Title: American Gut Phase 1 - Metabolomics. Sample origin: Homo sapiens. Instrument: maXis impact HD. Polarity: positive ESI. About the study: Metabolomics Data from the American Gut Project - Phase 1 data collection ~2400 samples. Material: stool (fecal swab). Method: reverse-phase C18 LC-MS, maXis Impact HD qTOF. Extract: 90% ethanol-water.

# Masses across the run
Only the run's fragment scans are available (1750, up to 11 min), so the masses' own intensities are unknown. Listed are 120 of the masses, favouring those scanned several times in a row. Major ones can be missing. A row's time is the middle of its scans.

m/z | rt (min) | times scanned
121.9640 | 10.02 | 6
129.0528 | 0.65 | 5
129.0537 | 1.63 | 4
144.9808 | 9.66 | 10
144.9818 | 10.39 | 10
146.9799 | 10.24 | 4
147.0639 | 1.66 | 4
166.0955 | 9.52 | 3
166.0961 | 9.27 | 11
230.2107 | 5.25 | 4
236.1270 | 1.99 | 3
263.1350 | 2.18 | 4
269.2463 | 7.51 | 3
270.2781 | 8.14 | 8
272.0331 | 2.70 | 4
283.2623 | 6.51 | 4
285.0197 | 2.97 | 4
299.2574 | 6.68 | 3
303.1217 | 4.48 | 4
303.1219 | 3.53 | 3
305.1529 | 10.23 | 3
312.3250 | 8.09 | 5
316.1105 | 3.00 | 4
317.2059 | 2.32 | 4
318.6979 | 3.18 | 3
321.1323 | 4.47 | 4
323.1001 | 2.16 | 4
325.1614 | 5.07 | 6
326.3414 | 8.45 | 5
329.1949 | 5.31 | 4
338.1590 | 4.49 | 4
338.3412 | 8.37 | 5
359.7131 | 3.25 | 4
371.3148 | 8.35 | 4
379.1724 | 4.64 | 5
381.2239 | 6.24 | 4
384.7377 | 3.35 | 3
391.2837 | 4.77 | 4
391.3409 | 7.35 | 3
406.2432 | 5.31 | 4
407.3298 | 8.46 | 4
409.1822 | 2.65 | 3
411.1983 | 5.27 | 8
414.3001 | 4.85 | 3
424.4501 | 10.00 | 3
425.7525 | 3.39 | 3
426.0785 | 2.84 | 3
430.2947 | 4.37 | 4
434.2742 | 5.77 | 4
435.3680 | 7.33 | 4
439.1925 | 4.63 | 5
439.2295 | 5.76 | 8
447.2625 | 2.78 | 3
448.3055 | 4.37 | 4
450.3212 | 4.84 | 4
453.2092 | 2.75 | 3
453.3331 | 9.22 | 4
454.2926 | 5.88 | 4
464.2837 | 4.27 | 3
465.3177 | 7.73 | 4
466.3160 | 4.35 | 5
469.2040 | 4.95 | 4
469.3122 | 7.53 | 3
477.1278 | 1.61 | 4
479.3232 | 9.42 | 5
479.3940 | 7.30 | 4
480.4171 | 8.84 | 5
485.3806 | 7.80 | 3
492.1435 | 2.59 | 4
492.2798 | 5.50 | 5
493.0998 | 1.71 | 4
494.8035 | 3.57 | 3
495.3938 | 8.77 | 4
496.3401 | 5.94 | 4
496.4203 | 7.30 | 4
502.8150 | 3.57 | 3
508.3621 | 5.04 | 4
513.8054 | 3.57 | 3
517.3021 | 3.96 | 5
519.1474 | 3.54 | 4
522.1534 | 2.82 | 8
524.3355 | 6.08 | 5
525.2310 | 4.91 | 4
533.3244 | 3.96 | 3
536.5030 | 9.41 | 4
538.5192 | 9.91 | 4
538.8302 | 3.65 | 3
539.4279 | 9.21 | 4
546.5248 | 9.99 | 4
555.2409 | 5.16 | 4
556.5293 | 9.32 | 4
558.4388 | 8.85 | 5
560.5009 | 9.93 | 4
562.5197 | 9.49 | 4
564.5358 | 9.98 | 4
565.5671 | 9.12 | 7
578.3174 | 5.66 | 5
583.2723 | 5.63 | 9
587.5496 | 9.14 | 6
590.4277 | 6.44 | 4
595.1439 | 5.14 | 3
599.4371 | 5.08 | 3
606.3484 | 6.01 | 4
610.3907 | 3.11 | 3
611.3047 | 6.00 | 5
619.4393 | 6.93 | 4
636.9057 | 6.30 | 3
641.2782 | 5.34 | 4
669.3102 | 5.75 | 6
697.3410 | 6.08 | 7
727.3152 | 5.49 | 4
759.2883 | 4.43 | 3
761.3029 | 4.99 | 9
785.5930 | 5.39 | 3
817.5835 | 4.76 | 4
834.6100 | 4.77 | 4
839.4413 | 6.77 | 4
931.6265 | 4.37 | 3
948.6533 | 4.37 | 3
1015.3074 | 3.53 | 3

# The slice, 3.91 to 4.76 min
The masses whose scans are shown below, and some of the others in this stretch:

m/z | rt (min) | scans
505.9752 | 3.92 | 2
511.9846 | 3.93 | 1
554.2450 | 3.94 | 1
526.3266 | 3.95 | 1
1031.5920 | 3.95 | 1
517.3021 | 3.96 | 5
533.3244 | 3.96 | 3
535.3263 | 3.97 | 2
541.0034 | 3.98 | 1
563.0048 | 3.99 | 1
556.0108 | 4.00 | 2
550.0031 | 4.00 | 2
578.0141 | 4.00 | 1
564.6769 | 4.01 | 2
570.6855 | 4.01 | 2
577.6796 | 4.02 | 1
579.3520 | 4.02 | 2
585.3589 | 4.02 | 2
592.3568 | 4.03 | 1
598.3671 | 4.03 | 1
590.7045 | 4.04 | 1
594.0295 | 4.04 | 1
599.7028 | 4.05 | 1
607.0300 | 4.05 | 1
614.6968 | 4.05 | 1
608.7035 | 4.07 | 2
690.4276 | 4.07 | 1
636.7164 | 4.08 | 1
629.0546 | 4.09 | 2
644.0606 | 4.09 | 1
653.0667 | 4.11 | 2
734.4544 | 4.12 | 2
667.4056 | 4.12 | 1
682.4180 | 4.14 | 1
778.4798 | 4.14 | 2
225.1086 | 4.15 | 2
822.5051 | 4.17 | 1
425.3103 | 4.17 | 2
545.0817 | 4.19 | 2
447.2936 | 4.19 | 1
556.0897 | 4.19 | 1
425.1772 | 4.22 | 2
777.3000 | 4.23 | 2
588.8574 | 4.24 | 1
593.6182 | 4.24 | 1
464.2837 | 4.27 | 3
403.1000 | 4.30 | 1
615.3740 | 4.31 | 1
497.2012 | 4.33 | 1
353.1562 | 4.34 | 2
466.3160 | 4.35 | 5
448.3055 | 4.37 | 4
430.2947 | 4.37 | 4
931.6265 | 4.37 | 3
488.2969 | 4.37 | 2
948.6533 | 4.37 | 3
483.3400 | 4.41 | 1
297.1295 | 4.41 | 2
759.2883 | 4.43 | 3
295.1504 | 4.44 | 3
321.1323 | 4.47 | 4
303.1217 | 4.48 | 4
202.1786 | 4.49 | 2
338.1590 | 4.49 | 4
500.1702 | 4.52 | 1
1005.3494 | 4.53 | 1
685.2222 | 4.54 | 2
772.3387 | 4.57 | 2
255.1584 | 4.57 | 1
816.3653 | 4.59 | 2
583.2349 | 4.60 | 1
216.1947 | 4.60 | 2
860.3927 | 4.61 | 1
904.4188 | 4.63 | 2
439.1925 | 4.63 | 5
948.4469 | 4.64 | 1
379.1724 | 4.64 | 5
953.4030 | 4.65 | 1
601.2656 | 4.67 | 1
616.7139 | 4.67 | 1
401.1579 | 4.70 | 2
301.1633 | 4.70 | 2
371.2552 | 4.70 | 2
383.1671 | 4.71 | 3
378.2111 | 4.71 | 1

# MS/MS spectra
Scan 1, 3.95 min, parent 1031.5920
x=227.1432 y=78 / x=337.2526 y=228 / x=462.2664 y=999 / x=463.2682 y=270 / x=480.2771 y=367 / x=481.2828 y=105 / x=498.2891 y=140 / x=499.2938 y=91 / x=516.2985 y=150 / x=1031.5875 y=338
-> Composition C52H91N2O14S2+; not identified further. Likely class: Steroids and steroid derivatives.

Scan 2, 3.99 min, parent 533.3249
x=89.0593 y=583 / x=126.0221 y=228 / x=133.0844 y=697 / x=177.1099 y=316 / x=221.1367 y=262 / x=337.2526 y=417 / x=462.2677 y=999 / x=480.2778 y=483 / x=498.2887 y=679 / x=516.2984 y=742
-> Likely Taurocholic acid, CC(CCC(=O)NCCS(=O)(=O)O)C1CCC2C3C(O)CC4CC(O)CCC4(C)C3CC(O)C12C or a close isomer (C26H45NO7S, [M+NH4]+). Likely class: Steroids and steroid derivatives.
Annotated peaks:
126.0221 = C2H8NO3S+
462.2677 = C26H40NO4S+
480.2778 = C26H42NO5S+ (2 H2O + NH3 lost)
498.2887 = C26H44NO6S+ (H2O + NH3 lost)
516.2984 = C26H46NO7S+ (NH3 lost)
Ranked candidates for C26H45NO7S [M+NH4]+:
0.40 Taurocholic acid, CC(CCC(=O)NCCS(=O)(=O)O)C1CCC2C3C(O)CC4CC(O)CCC4(C)C3CC(O)C12C
0.09 CC(CCC(=O)NCCS(=O)(=O)O)C1CCC2C3(O)CCC4CC(O)CCC4(C)C3CC(O)C12C
0.05 CC(CCC(=O)NCCS(=O)(=O)O)C1CCC2C3C(O)CC4CC(O)CCC4(C)C3(O)CCC12C
0.05 CC1CC(O)CC2CC(O)C3C(CC(O)C4(C)C(C(C)CCC(=O)NCCS(=O)(=O)O)CCC34)C12
0.04 CC(CCC(=O)NCCS(=O)(=O)O)C1C(O)CC2C3C(O)CC4CC(O)CCC4(C)C3CCC21C
0.37 something else

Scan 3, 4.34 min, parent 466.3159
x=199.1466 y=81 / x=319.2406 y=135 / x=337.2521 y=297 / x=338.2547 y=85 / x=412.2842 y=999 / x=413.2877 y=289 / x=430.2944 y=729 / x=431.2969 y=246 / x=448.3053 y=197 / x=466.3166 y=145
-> Level 2: glycocholic acid | C26H43NO6 | [M+H]+ | N(CC(=O)O)C(=O)CCC(C)C1CCC2C3C(O)CC4CC(O)CCC4(C)C3CC(O)C12C. (Steroids and steroid derivatives).
Annotated peaks:
199.1466 = C15H19+
319.2406 = C24H31+
337.2521 = C24H33O+
412.2842 = C26H38NO3+ (3 H2O lost)
430.2944 = C26H40NO4+ (2 H2O lost)
448.3053 = C26H42NO5+ (H2O lost)
466.3166 = C26H44NO6+ (precursor)

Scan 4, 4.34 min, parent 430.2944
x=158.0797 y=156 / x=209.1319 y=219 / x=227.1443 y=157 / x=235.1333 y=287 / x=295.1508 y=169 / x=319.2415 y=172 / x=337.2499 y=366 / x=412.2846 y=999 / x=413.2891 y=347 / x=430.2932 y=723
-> Elutes with scan 3, and the two masses fit one molecule, C26H43NO6, as [M+H]+ there and [M+H-2H2O]+ here. So this ion is probably C26H40NO4+.
Annotated peaks:
158.0797 = C7H12NO3+
209.1319 = C16H17+
319.2415 = C24H31+
337.2499 = C24H33O+ (C2H7NO3 lost)
412.2846 = C26H38NO3+ (H2O lost)
430.2932 = C26H40NO4+ (precursor)

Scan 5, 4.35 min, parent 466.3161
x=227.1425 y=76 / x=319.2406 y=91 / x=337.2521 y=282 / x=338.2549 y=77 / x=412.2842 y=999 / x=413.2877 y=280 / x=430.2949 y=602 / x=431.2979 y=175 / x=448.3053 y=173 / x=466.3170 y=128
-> C26H43NO6, seen as [M+H]+. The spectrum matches glycocholic acid, CC(CCC(=O)NCC(=O)O)C1CCC2C3C(O)CC4CC(O)CCC4(C)C3CC(O)C12C (MSI level 2). Stereochemistry is not determined. Belongs to Lipids and lipid-like molecules / Steroids and steroid derivatives.
Annotated peaks:
227.1425 = C16H19O+
319.2406 = C24H31+
337.2521 = C24H33O+
412.2842 = C26H38NO3+ (3 H2O lost)
430.2949 = C26H40NO4+ (2 H2O lost)
448.3053 = C26H42NO5+ (H2O lost)
466.3170 = C26H44NO6+ (precursor)

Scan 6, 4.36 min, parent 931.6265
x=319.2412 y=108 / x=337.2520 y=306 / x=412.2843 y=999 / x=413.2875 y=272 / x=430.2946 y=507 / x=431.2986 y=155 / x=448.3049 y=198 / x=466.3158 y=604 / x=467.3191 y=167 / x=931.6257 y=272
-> Elutes with scan 3, and together they fit one molecule, C26H43NO6, as [M+H]+ there and [2M+H]+ here. So this ion is probably C52H87N2O12+.
Annotated peaks:
319.2412 = C24H31+
337.2520 = C24H33O+
448.3049 = C26H42NO5+
931.6257 = C52H87N2O12+ (precursor)

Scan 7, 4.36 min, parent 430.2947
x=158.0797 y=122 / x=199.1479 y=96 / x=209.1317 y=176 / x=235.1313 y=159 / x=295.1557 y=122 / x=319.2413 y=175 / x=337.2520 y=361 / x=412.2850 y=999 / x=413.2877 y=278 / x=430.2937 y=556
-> Comes out with scan 3, and the two masses fit one molecule, C26H43NO6, as [M+H]+ there and [M+H-2H2O]+ here. The ion is then C26H40NO4+.
Annotated peaks:
158.0797 = C7H12NO3+
199.1479 = C15H19+
209.1317 = C16H17+
235.1313 = C14H19O3+ (C12H21NO lost)
319.2413 = C24H31+
337.2520 = C24H33O+ (C2H7NO3 lost)
412.2850 = C26H38NO3+ (H2O lost)
430.2937 = C26H40NO4+ (precursor)

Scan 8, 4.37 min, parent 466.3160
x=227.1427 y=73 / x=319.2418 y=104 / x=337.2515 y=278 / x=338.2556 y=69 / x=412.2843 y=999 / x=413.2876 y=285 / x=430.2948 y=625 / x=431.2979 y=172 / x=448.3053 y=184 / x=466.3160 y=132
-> Putatively glycocholic acid (C26H43NO6, [M+H]+): CC12CCC(O)CC1CC(O)C1C2CC(O)C2(C)C(C(C)CCC(=O)NCC(=O)O)CCC12. Compound class: Lipids and lipid-like molecules / Steroids and steroid derivatives.
Annotated peaks:
227.1427 = C16H19O+
319.2418 = C24H31+
337.2515 = C24H33O+
412.2843 = C26H38NO3+ (3 H2O lost)
430.2948 = C26H40NO4+ (2 H2O lost)
448.3053 = C26H42NO5+ (H2O lost)
466.3160 = C26H44NO6+ (precursor)

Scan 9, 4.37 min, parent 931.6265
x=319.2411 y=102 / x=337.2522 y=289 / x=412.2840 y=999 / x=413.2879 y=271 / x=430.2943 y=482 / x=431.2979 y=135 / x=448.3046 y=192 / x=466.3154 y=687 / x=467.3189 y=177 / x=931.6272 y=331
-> Elutes with scan 3, and together they fit one molecule, C26H43NO6, as [M+H]+ there and [2M+H]+ here. So this ion is probably C52H87N2O12+.
Annotated peaks:
319.2411 = C24H31+
337.2522 = C24H33O+
430.2943 = C26H40NO4+
448.3046 = C26H42NO5+
466.3154 = C26H44NO6+
931.6272 = C52H87N2O12+ (precursor)

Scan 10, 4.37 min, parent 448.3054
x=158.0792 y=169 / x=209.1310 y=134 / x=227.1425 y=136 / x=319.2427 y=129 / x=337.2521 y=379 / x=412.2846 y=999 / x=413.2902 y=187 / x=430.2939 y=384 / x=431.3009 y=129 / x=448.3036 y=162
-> Elutes with scan 3, and together they fit one molecule, C26H43NO6, as [M+H]+ there and [M+H-H2O]+ here. So this ion is probably C26H42NO5+.
Annotated peaks:
158.0792 = C7H12NO3+
209.1310 = C16H17+
227.1425 = C16H19O+
319.2427 = C24H31+
337.2521 = C24H33O+
412.2846 = C26H38NO3+ (2 H2O lost)
430.2939 = C26H40NO4+ (H2O lost)
448.3036 = C26H42NO5+ (precursor)

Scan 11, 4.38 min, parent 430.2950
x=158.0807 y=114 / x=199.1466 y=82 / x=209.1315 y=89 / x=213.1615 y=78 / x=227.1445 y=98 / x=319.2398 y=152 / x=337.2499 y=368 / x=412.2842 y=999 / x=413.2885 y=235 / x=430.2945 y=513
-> Appears at about the same time as scan 3, and the two masses fit one molecule, C26H43NO6, as [M+H]+ there and [M+H-2H2O]+ here. So this ion is probably C26H40NO4+.
Annotated peaks:
158.0807 = C7H12NO3+
199.1466 = C15H19+
209.1315 = C16H17+
213.1615 = C16H21+
319.2398 = C24H31+
337.2499 = C24H33O+ (C2H7NO3 lost)
412.2842 = C26H38NO3+ (H2O lost)
430.2945 = C26H40NO4+ (precursor)

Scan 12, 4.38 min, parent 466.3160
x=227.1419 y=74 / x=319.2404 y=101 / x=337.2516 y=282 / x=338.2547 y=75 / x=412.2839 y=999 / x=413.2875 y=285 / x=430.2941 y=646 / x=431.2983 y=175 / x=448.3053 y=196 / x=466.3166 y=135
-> [M+H]+ of glycocholic acid (C26H43NO6); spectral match. CC(CCC(=O)NCC(=O)O)C1CCC2C3C(O)CC4CC(O)CCC4(C)C3CC(O)C12C. (Lipids and lipid-like molecules > Steroids and steroid derivatives).
Annotated peaks:
227.1419 = C16H19O+
319.2404 = C24H31+
337.2516 = C24H33O+
412.2839 = C26H38NO3+ (3 H2O lost)
430.2941 = C26H40NO4+ (2 H2O lost)
448.3053 = C26H42NO5+ (H2O lost)
466.3166 = C26H44NO6+ (precursor)

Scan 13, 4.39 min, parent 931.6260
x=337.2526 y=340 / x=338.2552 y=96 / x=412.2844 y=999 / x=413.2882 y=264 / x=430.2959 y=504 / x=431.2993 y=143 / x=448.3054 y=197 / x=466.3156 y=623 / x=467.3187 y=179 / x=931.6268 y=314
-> Comes out with scan 3, and together they fit one molecule, C26H43NO6, as [M+H]+ there and [2M+H]+ here. The ion is then C52H87N2O12+.
Annotated peaks:
337.2526 = C24H33O+
931.6268 = C52H87N2O12+ (precursor)

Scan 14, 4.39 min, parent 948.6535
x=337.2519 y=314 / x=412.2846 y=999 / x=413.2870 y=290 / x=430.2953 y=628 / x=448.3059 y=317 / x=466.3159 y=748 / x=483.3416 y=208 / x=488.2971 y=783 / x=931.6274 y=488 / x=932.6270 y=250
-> Comes out with scan 3, and the two masses fit one molecule, C26H43NO6, as [M+H]+ there and [2M+NH4]+ here. Tentatively glycocholic acid, CC(CCC(=O)NCC(=O)O)C1CCC2C3C(O)CC4CC(O)CCC4(C)C3CC(O)C12C or a related isomer (C26H43NO6, [2M+NH4]+). Another ion of the same compound would help confirm this.
Annotated peaks:
337.2519 = C24H33O+
931.6274 = C52H87N2O12+ (NH3 lost)

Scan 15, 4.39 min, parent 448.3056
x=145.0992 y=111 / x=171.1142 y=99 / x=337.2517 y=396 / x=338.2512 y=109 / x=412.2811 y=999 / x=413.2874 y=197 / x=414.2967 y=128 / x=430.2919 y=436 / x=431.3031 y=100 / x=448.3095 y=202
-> Elutes with scan 3, and the two masses fit one molecule, C26H43NO6, as [M+H]+ there and [M+H-H2O]+ here. The ion is then C26H42NO5+.
Annotated peaks:
145.0992 = C11H13+
171.1142 = C13H15+
337.2517 = C24H33O+
412.2811 = C26H38NO3+ (2 H2O lost)
430.2919 = C26H40NO4+ (H2O lost)

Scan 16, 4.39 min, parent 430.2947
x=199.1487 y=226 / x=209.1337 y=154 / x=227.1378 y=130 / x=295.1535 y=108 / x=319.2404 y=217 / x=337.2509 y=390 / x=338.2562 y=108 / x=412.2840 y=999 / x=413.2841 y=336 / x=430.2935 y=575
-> Elutes with scan 3, and together they fit one molecule, C26H43NO6, as [M+H]+ there and [M+H-2H2O]+ here. Likely glycocholic acid, CC(CCC(=O)NCC(=O)O)C1CCC2C3C(O)CC4CC(O)CCC4(C)C3CC(O)C12C (C26H43NO6, [M+H-2H2O]+). Likely class: Steroids and steroid derivatives.
Annotated peaks:
319.2404 = C24H31+
337.2509 = C24H33O+ (C2H7NO3 lost)
412.2840 = C26H38NO3+ (H2O lost)
430.2935 = C26H40NO4+ (precursor)
Ranked candidates for C26H43NO6 [M+H-2H2O]+:
0.73 glycocholic acid, CC(CCC(=O)NCC(=O)O)C1CCC2C3C(O)CC4CC(O)CCC4(C)C3CC(O)C12C
0.03 CC(CCC(=O)NCC(=O)O)C1CCC2C3(O)CCC4CC(O)CCC4(C)C3CC(O)C12C
0.24 something else

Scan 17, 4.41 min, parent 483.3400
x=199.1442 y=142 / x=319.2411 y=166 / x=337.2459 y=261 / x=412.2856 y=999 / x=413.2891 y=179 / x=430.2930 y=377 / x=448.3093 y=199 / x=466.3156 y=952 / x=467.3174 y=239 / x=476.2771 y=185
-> Appears at about the same time as scan 3, and together they fit one molecule, C26H43NO6, as [M+H]+ there and [M+NH4]+ here. glycocholic acid, CC(CCC(=O)NCC(=O)O)C1CCC2C3C(O)CC4CC(O)CCC4(C)C3CC(O)C12C or a close isomer (C26H43NO6, [M+NH4]+). Likely class: Steroids and steroid derivatives.
Annotated peaks:
199.1442 = C10H19N2O2+
319.2411 = C24H31+
337.2459 = C19H33N2O3+ (C7H14O3 lost)
412.2856 = C26H38NO3+
430.2930 = C26H40NO4+ (2 H2O + NH3 lost)
466.3156 = C26H44NO6+ (NH3 lost)
Ranked candidates for C26H43NO6 [M+NH4]+:
0.43 glycocholic acid, CC(CCC(=O)NCC(=O)O)C1CCC2C3C(O)CC4CC(O)CCC4(C)C3CC(O)C12C
0.07 CC(CCC(=O)NCC(=O)O)C1CCC2C3(O)CCC4CC(O)CCC4(C)C3CC(O)C12C
0.04 CC(CCC(=O)NCC(=O)O)C1CCC2C3CC(O)C4CC(O)CCC4(C)C3CC(O)C12C
0.46 something else

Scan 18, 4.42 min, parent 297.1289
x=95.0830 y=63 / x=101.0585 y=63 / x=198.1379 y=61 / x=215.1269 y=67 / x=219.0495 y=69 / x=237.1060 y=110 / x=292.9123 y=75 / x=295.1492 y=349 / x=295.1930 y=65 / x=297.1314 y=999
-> Composition C13H22NaO6+; not identified further. A better scan would help confirm this.

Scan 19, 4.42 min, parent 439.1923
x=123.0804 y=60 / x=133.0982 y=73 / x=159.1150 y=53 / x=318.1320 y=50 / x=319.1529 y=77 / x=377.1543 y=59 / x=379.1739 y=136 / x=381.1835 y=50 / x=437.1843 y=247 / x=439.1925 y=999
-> Composition C20H32NaO9+; not identified further. A better scan would help confirm this.

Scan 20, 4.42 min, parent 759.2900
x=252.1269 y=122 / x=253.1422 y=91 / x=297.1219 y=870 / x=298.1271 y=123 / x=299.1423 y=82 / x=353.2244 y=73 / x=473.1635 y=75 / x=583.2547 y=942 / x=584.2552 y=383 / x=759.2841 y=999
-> Tentative composition C39H43N4O12+. A better scan would help confirm this.
Annotated peaks:
297.1219 = C17H17N2O3+
759.2841 = C39H43N4O12+ (precursor)

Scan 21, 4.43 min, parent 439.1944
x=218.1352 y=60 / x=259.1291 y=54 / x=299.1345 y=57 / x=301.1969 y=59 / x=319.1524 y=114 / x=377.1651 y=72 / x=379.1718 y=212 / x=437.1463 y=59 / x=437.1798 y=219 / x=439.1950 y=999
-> Tentative composition C20H32NaO9+. A better scan would help confirm this.

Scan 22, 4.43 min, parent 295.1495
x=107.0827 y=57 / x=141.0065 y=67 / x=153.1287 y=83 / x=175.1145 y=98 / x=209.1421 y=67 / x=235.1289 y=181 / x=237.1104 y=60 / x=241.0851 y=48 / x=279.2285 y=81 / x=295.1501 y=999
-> Tentative composition C14H24NaO5+. A better scan would help confirm this.

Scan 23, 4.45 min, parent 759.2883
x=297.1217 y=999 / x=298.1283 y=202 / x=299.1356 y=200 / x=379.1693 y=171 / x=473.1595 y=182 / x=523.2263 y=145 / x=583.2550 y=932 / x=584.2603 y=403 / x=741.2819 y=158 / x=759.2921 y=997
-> Losses from the precursor: C6H8O6 to 583.2550. Formula: undetermined. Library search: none.

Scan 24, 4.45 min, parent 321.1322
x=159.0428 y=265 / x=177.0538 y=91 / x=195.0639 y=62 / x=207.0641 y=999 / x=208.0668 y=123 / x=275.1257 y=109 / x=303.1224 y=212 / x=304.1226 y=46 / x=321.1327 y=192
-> [M+H]+, C17H20O6, COc1c(C)c2c(c(O)c1CC=C(C)CCC(=O)O)C(=O)OC2, mycophenolic acid [level 2]. Compound class: Isocoumarans.
Annotated peaks:
159.0428 = C10H7O2+ (C7H14O4 lost)
177.0538 = C10H9O3+ (C7H12O3 lost)
195.0639 = C10H11O4+ (piece *c1c(O)c2c(c(C)c1OC)COC2=O)
207.0641 = C11H11O4+ (piece *Cc1c(O)c2c(c(C)c1OC)COC2=O)
275.1257 = C16H19O4+ (CH2O2 lost)
303.1224 = C17H19O5+ (H2O lost)
321.1327 = C17H21O6+ (precursor)

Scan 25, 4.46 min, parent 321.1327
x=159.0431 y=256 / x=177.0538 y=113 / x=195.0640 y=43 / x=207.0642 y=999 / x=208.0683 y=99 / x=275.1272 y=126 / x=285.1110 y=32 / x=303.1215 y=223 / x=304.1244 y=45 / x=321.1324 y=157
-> mycophenolic acid, C17H20O6, [M+H]+, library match (level 2). SMILES COc1c(C)c2c(c(O)c1CC=C(C)CCC(=O)O)C(=O)OC2 Regioisomers cannot be ruled out by MS2. Compound class: Organoheterocyclic compounds > Isocoumarans.
Annotated peaks:
159.0431 = C10H7O2+ (C7H14O4 lost)
177.0538 = C10H9O3+ (C7H12O3 lost)
195.0640 = C10H11O4+ (piece *c1c(O)c2c(c(C)c1OC)COC2=O)
207.0642 = C11H11O4+ (piece *Cc1c(O)c2c(c(C)c1OC)COC2=O)
275.1272 = C16H19O4+ (CH2O2 lost)
285.1110 = C17H17O4+ (2 H2O lost)
303.1215 = C17H19O5+ (H2O lost)
321.1324 = C17H21O6+ (precursor)

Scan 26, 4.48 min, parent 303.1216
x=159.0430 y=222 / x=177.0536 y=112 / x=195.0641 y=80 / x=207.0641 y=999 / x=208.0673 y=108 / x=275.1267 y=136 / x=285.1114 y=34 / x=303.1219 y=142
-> Comes out with scan 24, and together they fit one molecule, C17H20O6, as [M+H]+ there and [M+H-H2O]+ here. The ion is then C17H19O5+.
Annotated peaks:
159.0430 = C10H7O2+ (C7H12O3 lost)
177.0536 = C10H9O3+ (C7H10O2 lost)
195.0641 = C10H11O4+ (C7H8O lost)
207.0641 = C11H11O4+ (C6H8O lost)
275.1267 = C16H19O4+ (CO lost)
303.1219 = C17H19O5+ (precursor)

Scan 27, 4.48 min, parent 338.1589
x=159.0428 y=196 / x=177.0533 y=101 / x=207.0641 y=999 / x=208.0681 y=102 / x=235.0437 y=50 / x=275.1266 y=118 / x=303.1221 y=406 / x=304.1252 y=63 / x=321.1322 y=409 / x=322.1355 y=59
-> Appears at about the same time as scan 24, and together they fit one molecule, C17H20O6, as [M+H]+ there and [M+NH4]+ here. [M+NH4]+ of mycophenolic acid (C17H20O6); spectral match. COc1c(C)c2c(c(O)c1CC=C(C)CCC(=O)O)C(=O)OC2. (Organoheterocyclic compounds > Isocoumarans).
Annotated peaks:
159.0428 = C10H7O2+ (C7H17NO4 lost)
177.0533 = C10H9O3+ (C7H15NO3 lost)
207.0641 = C11H11O4+ (piece *Cc1c(O)c2c(c(C)c1OC)COC2=O)
275.1266 = C16H19O4+ (piece *CCC(C)=CCc1c(O)c2c(c(C)c1OC)COC2=O)
303.1221 = C17H19O5+ (H2O + NH3 lost)
321.1322 = C17H21O6+ (NH3 lost)

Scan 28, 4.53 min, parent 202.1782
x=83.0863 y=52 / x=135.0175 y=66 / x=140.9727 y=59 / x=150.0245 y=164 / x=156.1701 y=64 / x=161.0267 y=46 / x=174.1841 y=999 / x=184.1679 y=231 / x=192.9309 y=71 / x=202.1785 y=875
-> Ion C11H24NO2+, likely [M+H]+ of C11H23NO2; structure open. A better scan would help confirm this.
Annotated peaks:
83.0863 = C6H11+ (C5H13NO2 lost)
174.1841 = C10H24NO+ (CO lost)
184.1679 = C11H22NO+ (H2O lost)
202.1785 = C11H24NO2+ (precursor)
Ranked candidates for C11H23NO2 [M+H]+:
0.14 CCCCCCCCN(C=O)CCO (in silico)
0.86 something else

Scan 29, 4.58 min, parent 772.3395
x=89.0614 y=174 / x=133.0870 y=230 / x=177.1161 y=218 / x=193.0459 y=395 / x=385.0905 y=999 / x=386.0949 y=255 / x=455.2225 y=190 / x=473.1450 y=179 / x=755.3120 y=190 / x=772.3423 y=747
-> Losses from the precursor: NH3 to 755.3120. Formula: undetermined. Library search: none.

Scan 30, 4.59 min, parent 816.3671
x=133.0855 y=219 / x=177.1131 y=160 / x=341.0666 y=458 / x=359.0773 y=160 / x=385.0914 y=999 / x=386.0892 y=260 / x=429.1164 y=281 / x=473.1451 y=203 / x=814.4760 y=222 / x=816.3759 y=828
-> Formula: undetermined. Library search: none.

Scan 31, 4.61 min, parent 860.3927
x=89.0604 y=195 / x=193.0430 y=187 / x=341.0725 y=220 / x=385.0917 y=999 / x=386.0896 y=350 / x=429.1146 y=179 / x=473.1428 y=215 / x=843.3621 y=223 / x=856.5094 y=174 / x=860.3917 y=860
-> Losses from the precursor: NH3 to 843.3621. Small ions: 89.0604 C4H9O2+. Commonly read as 89.0604 (polyethylene glycol unit), though other structures fit. Formula: undetermined. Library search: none.

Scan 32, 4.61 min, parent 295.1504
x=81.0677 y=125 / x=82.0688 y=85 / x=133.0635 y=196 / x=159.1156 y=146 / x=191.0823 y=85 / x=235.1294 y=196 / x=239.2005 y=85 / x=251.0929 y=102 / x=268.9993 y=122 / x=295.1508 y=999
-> Tentative composition C14H24NaO5+. A better scan would help confirm this.

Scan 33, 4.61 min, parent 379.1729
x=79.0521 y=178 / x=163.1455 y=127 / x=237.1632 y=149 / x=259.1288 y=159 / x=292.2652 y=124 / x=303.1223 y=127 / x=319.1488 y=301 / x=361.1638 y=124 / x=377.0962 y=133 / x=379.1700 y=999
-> Composition C18H28NaO7+; not identified further. A better scan would help confirm this.

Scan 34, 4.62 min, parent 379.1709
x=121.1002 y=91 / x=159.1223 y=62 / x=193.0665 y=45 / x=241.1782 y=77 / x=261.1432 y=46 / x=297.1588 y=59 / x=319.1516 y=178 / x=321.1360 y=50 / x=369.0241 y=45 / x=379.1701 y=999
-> Tentative composition C20H27O7+. A better scan would help confirm this.

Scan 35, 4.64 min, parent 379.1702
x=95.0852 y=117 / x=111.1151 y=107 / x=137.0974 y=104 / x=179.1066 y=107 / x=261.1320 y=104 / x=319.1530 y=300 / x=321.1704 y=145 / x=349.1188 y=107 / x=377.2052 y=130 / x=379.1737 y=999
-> Composition C18H28NaO7+; not identified further. A better scan would help confirm this.

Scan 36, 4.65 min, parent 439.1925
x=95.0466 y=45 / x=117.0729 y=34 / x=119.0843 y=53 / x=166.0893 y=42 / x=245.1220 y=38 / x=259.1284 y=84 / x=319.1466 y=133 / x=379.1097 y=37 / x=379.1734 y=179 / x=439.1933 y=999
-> Tentative composition C20H32NaO9+. A better scan would help confirm this.
Annotated peaks:
95.0466 = C4H8NaO+
119.0843 = C9H11+
259.1284 = C14H20NaO3+ (C6H12O6 lost)
319.1466 = C16H24NaO5+ (C4H8O4 lost)
439.1933 = C20H32NaO9+ (precursor)

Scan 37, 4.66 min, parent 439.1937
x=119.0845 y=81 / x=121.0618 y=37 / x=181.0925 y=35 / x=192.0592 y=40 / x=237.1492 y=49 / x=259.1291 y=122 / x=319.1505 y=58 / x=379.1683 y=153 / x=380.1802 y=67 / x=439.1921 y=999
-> Tentative composition C20H32NaO9+. A better scan would help confirm this.

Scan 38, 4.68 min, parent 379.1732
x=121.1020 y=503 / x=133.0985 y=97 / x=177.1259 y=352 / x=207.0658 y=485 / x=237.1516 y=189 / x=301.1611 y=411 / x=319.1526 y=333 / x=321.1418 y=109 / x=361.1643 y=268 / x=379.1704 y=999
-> Tentative composition C18H28NaO7+. A better scan would help confirm this.

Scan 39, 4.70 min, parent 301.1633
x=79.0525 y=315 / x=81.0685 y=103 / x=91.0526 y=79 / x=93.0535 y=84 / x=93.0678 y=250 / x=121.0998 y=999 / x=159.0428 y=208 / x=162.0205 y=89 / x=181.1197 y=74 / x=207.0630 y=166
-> Ion C15H25O6+, likely [M+H]+ of C15H24O6; structure open.
Annotated peaks:
79.0525 = C6H7+
81.0685 = C6H9+
91.0526 = C7H7+
93.0535 = C3H9O3+
121.0998 = C9H13+ (C6H12O6 lost)
159.0428 = C10H7O2+
181.1197 = C11H17O2+ (C4H8O4 lost)

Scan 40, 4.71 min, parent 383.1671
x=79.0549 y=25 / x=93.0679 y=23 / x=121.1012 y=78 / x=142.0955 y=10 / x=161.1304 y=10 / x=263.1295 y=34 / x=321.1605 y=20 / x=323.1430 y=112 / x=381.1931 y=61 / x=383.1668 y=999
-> Tentative composition C17H28NaO8+. A better scan would help confirm this.
Annotated peaks:
79.0549 = C6H7+
121.1012 = C9H13+
323.1430 = C15H24NaO6+ (C2H4O2 lost)
383.1668 = C17H28NaO8+ (precursor)

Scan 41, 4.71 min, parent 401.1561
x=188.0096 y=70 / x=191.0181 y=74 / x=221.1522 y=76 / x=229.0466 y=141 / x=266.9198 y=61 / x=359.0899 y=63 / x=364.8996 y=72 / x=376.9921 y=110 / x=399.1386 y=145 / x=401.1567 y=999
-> Tentative composition C20H26NaO7+.

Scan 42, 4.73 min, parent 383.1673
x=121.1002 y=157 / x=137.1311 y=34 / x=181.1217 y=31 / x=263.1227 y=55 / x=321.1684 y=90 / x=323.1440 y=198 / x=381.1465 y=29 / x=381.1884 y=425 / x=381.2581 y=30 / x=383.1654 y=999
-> Ion C17H28NaO8+, likely [M+Na]+ of C17H28O8; structure open.

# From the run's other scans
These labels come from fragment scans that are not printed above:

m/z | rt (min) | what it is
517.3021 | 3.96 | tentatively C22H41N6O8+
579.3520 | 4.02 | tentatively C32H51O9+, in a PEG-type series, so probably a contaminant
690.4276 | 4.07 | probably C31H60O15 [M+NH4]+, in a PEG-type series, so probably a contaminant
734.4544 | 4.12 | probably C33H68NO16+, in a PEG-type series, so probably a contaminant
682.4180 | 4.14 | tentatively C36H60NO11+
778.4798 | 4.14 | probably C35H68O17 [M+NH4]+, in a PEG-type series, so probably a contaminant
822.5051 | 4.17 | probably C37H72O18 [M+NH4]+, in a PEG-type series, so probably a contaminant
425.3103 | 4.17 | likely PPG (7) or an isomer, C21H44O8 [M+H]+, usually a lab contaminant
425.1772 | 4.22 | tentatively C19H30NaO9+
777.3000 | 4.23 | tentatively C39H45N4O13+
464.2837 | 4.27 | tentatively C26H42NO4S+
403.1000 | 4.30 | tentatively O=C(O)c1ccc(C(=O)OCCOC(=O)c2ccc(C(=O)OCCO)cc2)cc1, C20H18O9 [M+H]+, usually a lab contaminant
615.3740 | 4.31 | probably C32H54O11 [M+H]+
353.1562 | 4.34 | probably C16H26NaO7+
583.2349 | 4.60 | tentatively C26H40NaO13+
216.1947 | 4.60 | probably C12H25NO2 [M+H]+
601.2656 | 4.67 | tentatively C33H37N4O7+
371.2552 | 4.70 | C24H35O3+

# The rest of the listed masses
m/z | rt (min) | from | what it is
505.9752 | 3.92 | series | probably an ethoxylated polymer, one of a series with steps of C2H4O
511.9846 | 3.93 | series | probably an ethoxylated polymer, one of a series with steps of C2H4O
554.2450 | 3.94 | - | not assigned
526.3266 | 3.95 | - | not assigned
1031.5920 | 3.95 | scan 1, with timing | probably [2M+H]+ of the molecule that gives 533.3244 (likely Taurocholic acid or an isomer)
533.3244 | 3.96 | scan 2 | likely Taurocholic acid or an isomer, C26H45NO7S [M+NH4]+
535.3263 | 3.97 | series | probably an ethoxylated polymer, one of a series with steps of C2H4O
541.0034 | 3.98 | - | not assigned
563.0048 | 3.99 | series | probably an ethoxylated polymer, one of a series with steps of C2H4O
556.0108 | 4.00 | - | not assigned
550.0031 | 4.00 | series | probably an ethoxylated polymer, one of a series with steps of C2H4O
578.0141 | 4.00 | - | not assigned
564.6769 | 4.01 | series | probably an ethoxylated polymer, one of a series with steps of C2H4O
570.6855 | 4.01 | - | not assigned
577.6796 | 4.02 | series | probably an ethoxylated polymer, one of a series with steps of C2H4O
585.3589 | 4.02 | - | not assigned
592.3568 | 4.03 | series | probably an ethoxylated polymer, one of a series with steps of C2H4O
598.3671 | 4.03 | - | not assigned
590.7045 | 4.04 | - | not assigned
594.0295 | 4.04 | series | probably an ethoxylated polymer, one of a series with steps of C2H4O
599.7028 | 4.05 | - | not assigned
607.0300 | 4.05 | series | probably an ethoxylated polymer, one of a series with steps of C2H4O
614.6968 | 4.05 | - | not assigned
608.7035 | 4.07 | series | probably an ethoxylated polymer, one of a series with steps of C2H4O
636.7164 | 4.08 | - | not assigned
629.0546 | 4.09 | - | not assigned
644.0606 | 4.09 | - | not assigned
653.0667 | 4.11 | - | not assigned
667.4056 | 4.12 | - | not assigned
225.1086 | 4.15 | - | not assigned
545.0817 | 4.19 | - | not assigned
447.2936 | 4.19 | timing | probably [M+Na]+ of the molecule that gives 425.3103 (likely PPG (7) or an isomer), usually a lab contaminant
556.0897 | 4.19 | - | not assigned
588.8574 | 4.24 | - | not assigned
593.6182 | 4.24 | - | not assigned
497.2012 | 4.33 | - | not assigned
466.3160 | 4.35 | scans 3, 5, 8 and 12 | putatively glycocholic acid, C26H43NO6 [M+H]+
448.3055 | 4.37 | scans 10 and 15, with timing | probably [M+H-H2O]+ of the molecule that gives 466.3160 (putatively glycocholic acid)
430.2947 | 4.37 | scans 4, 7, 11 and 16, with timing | probably [M+H-2H2O]+ of the molecule that gives 466.3160 (putatively glycocholic acid)
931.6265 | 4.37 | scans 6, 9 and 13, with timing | probably [2M+H]+ of the molecule that gives 466.3160 (putatively glycocholic acid)
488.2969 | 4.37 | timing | probably [M+Na]+ of the molecule that gives 466.3160 (putatively glycocholic acid)
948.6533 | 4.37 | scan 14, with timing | probably [2M+NH4]+ of the molecule that gives 466.3160 (putatively glycocholic acid)
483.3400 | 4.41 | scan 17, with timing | probably [M+NH4]+ of the molecule that gives 466.3160 (putatively glycocholic acid)
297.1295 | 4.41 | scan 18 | probably C13H22NaO6+
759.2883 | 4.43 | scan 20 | tentatively C39H43N4O12+
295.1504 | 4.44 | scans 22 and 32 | tentatively C14H24NaO5+
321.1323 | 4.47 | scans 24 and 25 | putatively mycophenolic acid, C17H20O6 [M+H]+
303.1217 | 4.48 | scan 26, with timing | probably [M+H-H2O]+ of the molecule that gives 321.1323 (putatively mycophenolic acid)
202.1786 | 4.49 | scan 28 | probably C11H23NO2 [M+H]+
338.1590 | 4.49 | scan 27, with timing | probably [M+NH4]+ of the molecule that gives 321.1323 (putatively mycophenolic acid)
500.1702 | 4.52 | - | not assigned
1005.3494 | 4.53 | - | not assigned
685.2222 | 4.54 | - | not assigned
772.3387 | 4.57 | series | probably an ethoxylated polymer, one of a series with steps of C2H4O
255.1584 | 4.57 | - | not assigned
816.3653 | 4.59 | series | probably an ethoxylated polymer, one of a series with steps of C2H4O
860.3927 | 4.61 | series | probably an ethoxylated polymer, one of a series with steps of C2H4O
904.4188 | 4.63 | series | probably an ethoxylated polymer, one of a series with steps of C2H4O
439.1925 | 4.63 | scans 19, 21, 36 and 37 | probably C20H32NaO9+
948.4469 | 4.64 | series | probably an ethoxylated polymer, one of a series with steps of C2H4O
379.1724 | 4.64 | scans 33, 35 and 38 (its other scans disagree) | probably C18H28NaO7+
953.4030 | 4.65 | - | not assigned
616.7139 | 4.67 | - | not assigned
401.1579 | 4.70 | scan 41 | tentatively C20H26NaO7+
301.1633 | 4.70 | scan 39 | probably C15H24O6 [M+H]+
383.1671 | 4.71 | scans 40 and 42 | probably C17H28O8 [M+Na]+
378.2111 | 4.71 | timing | probably [M+NH4]+ of the molecule that gives 383.1671 (C17H28O8)

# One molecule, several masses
- At 3.96 min, 2 masses probably come from one molecule, likely Taurocholic acid or an isomer (C26H45NO7S): 533.3244 [M+NH4]+ and 1031.5920 [2M+H]+.
- At 4.17 min, 2 masses probably come from one molecule, likely PPG (7) or an isomer (C21H44O8), usually a lab contaminant: 425.3103 [M+H]+ and 447.2936 [M+Na]+.
- At 4.35 min, 7 masses probably come from one molecule, putatively glycocholic acid (C26H43NO6): 466.3160 [M+H]+, 488.2969 [M+Na]+, 483.3400 [M+NH4]+, 448.3055 [M+H-H2O]+, 430.2947 [M+H-2H2O]+, 931.6265 [2M+H]+ and 948.6533 [2M+NH4]+.
- At 4.47 min, 3 masses probably come from one molecule, putatively mycophenolic acid (C17H20O6): 321.1323 [M+H]+, 338.1590 [M+NH4]+ and 303.1217 [M+H-H2O]+.
- At 4.71 min, 2 masses probably come from one molecule, C17H28O8: 383.1671 [M+Na]+ and 378.2111 [M+NH4]+.